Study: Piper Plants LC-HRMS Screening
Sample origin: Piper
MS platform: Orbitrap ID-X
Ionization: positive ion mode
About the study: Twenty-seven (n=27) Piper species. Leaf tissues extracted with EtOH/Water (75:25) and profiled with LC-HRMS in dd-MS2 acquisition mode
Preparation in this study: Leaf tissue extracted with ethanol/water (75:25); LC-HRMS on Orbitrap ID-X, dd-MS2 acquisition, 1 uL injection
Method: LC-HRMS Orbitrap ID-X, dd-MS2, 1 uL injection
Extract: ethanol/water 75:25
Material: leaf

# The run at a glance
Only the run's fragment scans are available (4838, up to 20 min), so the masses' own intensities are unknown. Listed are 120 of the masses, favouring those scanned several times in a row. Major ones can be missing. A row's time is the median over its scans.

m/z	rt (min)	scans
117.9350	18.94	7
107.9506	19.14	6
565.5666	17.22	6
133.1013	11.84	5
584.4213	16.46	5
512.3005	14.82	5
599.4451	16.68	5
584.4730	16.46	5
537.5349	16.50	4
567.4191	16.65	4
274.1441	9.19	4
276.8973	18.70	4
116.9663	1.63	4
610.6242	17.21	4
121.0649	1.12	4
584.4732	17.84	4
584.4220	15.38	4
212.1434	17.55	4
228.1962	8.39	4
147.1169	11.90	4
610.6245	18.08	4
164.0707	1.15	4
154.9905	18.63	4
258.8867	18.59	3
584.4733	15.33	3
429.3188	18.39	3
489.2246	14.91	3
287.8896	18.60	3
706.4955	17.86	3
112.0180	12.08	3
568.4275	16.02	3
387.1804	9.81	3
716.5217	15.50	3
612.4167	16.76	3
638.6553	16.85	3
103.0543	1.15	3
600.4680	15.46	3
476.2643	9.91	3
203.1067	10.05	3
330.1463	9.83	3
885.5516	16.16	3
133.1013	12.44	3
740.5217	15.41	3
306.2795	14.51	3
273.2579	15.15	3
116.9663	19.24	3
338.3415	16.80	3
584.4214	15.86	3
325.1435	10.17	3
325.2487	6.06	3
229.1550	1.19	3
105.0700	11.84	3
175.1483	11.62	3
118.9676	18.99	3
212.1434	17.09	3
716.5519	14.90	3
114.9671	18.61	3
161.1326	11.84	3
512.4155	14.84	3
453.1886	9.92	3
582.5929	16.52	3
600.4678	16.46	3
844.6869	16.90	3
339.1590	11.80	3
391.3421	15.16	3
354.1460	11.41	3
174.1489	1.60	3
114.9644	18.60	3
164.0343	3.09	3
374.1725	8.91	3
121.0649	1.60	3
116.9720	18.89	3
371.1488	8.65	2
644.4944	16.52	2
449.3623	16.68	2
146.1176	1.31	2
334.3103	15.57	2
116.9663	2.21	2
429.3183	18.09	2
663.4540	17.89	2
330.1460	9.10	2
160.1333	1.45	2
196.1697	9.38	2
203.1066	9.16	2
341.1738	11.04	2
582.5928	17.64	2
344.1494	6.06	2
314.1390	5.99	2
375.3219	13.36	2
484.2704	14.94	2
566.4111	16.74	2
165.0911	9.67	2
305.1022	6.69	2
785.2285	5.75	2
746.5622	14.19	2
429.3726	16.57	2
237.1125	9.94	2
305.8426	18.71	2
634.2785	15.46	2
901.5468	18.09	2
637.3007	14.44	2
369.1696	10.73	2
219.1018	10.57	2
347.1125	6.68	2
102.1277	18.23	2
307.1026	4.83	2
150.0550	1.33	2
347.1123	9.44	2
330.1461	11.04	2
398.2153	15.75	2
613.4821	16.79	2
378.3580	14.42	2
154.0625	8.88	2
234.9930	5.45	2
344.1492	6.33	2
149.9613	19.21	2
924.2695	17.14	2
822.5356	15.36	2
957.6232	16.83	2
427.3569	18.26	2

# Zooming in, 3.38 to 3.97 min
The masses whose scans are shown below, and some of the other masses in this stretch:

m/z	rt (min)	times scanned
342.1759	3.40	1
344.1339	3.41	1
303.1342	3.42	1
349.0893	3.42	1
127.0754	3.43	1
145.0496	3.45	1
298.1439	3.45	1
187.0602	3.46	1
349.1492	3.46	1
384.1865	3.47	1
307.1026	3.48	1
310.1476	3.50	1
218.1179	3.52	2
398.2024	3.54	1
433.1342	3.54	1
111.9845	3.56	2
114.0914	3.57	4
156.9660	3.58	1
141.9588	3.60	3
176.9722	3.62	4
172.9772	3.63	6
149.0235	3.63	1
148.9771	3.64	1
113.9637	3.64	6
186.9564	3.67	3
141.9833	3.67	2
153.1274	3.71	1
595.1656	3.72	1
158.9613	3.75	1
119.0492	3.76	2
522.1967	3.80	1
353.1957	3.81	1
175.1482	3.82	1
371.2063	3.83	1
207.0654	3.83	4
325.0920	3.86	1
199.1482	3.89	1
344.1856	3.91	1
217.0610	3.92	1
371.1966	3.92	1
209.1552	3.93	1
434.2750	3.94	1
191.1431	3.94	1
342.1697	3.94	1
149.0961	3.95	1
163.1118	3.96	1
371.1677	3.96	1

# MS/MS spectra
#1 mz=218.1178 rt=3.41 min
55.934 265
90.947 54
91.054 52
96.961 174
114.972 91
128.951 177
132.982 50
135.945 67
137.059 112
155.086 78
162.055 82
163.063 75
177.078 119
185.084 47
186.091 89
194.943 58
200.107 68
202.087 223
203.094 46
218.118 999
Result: Ion formula probably C13H16NO2+.

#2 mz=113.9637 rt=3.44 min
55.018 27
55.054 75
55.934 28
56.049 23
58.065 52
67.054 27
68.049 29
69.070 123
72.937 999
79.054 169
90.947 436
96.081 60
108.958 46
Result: Reads as iron adduct ion (FeC2H4NO+).

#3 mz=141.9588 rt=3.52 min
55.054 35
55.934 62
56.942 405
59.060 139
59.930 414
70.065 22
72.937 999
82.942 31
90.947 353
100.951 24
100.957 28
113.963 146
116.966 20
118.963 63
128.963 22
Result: Reads as inorganic or metal-containing ion.

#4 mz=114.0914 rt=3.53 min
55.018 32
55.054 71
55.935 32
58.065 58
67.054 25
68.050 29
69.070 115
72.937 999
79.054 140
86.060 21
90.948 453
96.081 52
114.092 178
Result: Composition C6H12NO+; not identified further. Much of the strong signal is not assigned to this ion.

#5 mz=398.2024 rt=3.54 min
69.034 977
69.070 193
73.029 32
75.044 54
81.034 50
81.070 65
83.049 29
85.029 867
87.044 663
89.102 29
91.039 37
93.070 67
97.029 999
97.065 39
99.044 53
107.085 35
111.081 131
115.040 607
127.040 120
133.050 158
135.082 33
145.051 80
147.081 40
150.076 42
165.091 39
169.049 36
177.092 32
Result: Tentatively 3-Methyl-3-butenyl apiosyl-(1->6)-glucoside, C=C(C)CCOC1OC(COC2OCC(O)(CO)C2O)C(O)C(O)C1O or a related isomer (C16H28O10, [M+NH4]+).
Peak assignments:
  69.034 C4H5O+
  69.070 C5H9+
  75.044 C3H7O2+
  81.034 C5H5O+
  81.070 C6H9+
  85.029 C4H5O2+
  87.044 C4H7O2+
  93.070 C7H9+
  97.029 C5H5O2+
  99.044 C5H7O2+
  111.081 C7H11O+
  115.040 C5H7O3+
  127.040 C6H7O3+
  133.050 C5H9O4+
  147.081 C10H11O+
  150.076 C5H12NO4+
Ranked candidates for C16H28O10 [M+NH4]+:
  3-Methyl-3-butenyl apiosyl-(1->6)-glucoside, C=C(C)CCOC1OC(COC2OCC(O)(CO)C2O)C(O)C(O)C1O 0.10
  something else 0.90

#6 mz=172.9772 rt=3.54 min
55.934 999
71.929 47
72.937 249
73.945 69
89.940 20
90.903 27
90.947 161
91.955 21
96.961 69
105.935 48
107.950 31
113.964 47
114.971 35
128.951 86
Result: Reads as inorganic or metal-containing ion.

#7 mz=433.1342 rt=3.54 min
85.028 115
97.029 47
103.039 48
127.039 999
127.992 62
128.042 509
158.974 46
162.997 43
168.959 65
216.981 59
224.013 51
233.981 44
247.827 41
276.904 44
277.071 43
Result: Tentatively Licoagroside B, Cc1occc(=O)c1OC1OC(COC(=O)CC(C)(O)CC(=O)O)C(O)C(O)C1O or a related isomer (C18H24O12, [M+H]+). Another ion of the same compound would help confirm this.
Peak assignments:
  85.028 C4H5O2+
  97.029 C5H5O2+
  103.039 C4H7O3+
  127.039 C6H7O3+

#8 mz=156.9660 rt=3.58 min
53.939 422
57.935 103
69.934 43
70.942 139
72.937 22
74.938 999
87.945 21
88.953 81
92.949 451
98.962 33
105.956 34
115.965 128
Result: Reads as inorganic or metal-containing ion.

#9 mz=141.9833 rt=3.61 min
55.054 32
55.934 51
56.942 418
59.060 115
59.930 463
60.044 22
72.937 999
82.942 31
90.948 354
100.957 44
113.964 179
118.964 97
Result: Reads as inorganic or metal-containing ion.

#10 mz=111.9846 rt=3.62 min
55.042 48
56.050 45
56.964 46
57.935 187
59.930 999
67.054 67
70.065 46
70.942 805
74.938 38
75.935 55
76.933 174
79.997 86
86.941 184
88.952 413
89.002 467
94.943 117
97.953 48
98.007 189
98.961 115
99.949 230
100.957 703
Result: Reads as inorganic or metal-containing ion.

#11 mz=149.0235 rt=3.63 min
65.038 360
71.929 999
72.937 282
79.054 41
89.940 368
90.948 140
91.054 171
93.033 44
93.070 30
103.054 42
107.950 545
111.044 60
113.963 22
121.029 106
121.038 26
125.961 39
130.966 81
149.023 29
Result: Reads as inorganic or metal-containing ion.

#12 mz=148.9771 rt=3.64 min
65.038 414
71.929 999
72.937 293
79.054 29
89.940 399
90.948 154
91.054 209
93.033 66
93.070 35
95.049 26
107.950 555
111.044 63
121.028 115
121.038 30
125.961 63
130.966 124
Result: Reads as inorganic or metal-containing ion.

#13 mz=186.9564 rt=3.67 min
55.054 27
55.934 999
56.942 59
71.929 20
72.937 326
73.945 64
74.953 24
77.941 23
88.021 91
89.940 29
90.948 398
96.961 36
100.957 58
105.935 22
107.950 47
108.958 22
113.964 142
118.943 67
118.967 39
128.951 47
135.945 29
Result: Reads as inorganic or metal-containing ion.

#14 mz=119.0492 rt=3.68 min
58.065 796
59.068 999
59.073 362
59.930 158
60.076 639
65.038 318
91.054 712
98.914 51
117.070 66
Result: Composition C8H7O+; not identified further. Much of the strong signal is not assigned to this ion.

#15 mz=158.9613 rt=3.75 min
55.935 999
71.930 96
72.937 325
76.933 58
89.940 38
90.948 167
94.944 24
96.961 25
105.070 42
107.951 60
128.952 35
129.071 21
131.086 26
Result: Reads as salt cluster ion.

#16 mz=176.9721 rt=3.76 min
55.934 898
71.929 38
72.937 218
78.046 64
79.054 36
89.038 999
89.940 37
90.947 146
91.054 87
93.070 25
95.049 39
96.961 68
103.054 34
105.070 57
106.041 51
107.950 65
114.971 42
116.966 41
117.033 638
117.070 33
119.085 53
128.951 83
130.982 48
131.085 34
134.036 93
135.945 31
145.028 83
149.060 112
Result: Reads as inorganic or metal-containing ion.

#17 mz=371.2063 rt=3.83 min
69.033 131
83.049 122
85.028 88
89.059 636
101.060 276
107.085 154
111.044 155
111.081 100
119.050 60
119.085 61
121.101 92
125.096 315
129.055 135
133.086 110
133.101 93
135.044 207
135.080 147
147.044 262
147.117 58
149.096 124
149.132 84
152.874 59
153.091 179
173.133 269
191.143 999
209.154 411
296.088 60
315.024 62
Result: Likely formula C19H30O7 ([M+H]+, ion C19H31O7+).
Peak assignments:
  69.033 C4H5O+
  83.049 C5H7O+
  85.028 C4H5O2+
  89.059 C4H9O2+
  101.060 C5H9O2+
  107.085 C8H11+
  111.044 C6H7O2+
  111.081 C7H11O+
  119.085 C9H11+
  121.101 C9H13+
  125.096 C8H13O+
  129.055 C6H9O3+
  133.086 C6H13O3+
  133.101 C10H13+
  135.044 C8H7O2+
  135.080 C9H11O+
  147.044 C9H7O2+
  147.117 C11H15+
  149.096 C10H13O+
  149.132 C11H17+
  153.091 C9H13O2+
  173.133 C13H17+
  191.143 C13H19O+
  209.154 C13H21O2+

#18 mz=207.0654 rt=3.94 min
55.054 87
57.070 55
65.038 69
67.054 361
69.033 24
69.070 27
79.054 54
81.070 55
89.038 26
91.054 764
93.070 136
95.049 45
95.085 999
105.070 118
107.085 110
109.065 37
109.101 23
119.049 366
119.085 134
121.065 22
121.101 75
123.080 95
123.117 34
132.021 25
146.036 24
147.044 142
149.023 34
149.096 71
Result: Composition C11H11O4+; not identified further.
Peak assignments:
  55.054 C4H7+
  65.038 C5H5+
  67.054 C5H7+
  79.054 C6H7+
  91.054 C7H7+
  93.070 C7H9+
  95.049 C6H7O+
  105.070 C8H9+
  107.085 C8H11+ (C3O4 lost)
  119.049 C8H7O+ (C3H4O3 lost)
  119.085 C9H11+ (C2O4 lost)
  123.080 C8H11O+ (C3O3 lost)
  147.044 C9H7O2+ (C2H4O2 lost)

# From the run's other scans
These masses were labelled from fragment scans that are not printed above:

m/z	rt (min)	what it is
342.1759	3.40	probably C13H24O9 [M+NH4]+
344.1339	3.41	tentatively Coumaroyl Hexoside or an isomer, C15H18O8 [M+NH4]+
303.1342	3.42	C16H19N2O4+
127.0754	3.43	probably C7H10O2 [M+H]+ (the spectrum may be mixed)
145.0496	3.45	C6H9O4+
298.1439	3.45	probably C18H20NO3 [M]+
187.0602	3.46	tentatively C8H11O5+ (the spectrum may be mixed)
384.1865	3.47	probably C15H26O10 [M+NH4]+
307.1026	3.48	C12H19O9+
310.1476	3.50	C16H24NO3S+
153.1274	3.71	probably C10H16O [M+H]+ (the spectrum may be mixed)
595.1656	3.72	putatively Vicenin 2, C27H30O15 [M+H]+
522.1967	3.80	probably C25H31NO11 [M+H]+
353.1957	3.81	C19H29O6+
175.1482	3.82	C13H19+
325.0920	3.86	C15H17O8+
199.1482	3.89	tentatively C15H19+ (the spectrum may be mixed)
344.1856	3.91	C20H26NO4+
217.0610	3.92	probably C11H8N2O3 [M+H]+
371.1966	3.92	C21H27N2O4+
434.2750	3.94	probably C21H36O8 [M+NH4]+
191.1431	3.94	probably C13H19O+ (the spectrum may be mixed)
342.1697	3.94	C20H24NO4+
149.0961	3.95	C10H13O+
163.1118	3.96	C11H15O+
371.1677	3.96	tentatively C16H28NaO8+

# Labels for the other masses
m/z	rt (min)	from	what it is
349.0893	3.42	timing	probably [M+Na]+ of the molecule that gives 344.1339 (tentatively Coumaroyl Hexoside or an isomer)
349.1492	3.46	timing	probably [M+H-H2O]+ of the molecule that gives 384.1865 (C15H26O10)
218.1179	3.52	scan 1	tentatively C13H16NO2+
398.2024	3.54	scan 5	tentatively 3-Methyl-3-butenyl apiosyl-(1->6)-glucoside or an isomer, C16H28O10 [M+NH4]+
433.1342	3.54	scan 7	tentatively Licoagroside B or an isomer, C18H24O12 [M+H]+
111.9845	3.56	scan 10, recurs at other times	probably an inorganic or metal-containing ion (perhaps background, or a peak's tail)
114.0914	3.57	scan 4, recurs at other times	probably C6H12NO+ (the spectrum may be mixed) (perhaps background, or a peak's tail)
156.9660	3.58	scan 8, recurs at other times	probably an inorganic or metal-containing ion (perhaps background, or a peak's tail)
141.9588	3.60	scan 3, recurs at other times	probably an inorganic or metal-containing ion (perhaps background, or a peak's tail)
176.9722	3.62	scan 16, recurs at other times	probably an inorganic or metal-containing ion (perhaps background, or a peak's tail)
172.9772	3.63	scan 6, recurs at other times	probably an inorganic or metal-containing ion (perhaps background, or a peak's tail)
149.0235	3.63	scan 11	probably an inorganic or metal-containing ion
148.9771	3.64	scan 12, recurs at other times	probably an inorganic or metal-containing ion (perhaps background, or a peak's tail)
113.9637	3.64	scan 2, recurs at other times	probably an iron adduct ion (perhaps background, or a peak's tail)
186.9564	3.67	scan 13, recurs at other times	probably an inorganic or metal-containing ion (perhaps background, or a peak's tail)
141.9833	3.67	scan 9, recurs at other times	probably an inorganic or metal-containing ion (perhaps background, or a peak's tail)
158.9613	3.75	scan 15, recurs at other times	probably a salt cluster ion (perhaps background, or a peak's tail)
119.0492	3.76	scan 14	probably C8H7O+ (the spectrum may be mixed)
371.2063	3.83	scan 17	probably C19H30O7 [M+H]+
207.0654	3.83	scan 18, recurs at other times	C11H11O4+ (perhaps background, or a peak's tail)
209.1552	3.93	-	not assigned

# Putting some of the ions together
- At 3.41 min, 2 masses probably come from one molecule, tentatively Coumaroyl Hexoside or an isomer (C15H18O8): 344.1339 [M+NH4]+ and 349.0893 [M+Na]+.
- At 3.47 min, 2 masses probably come from one molecule, C15H26O10: 384.1865 [M+NH4]+ and 349.1492 [M+H-H2O]+.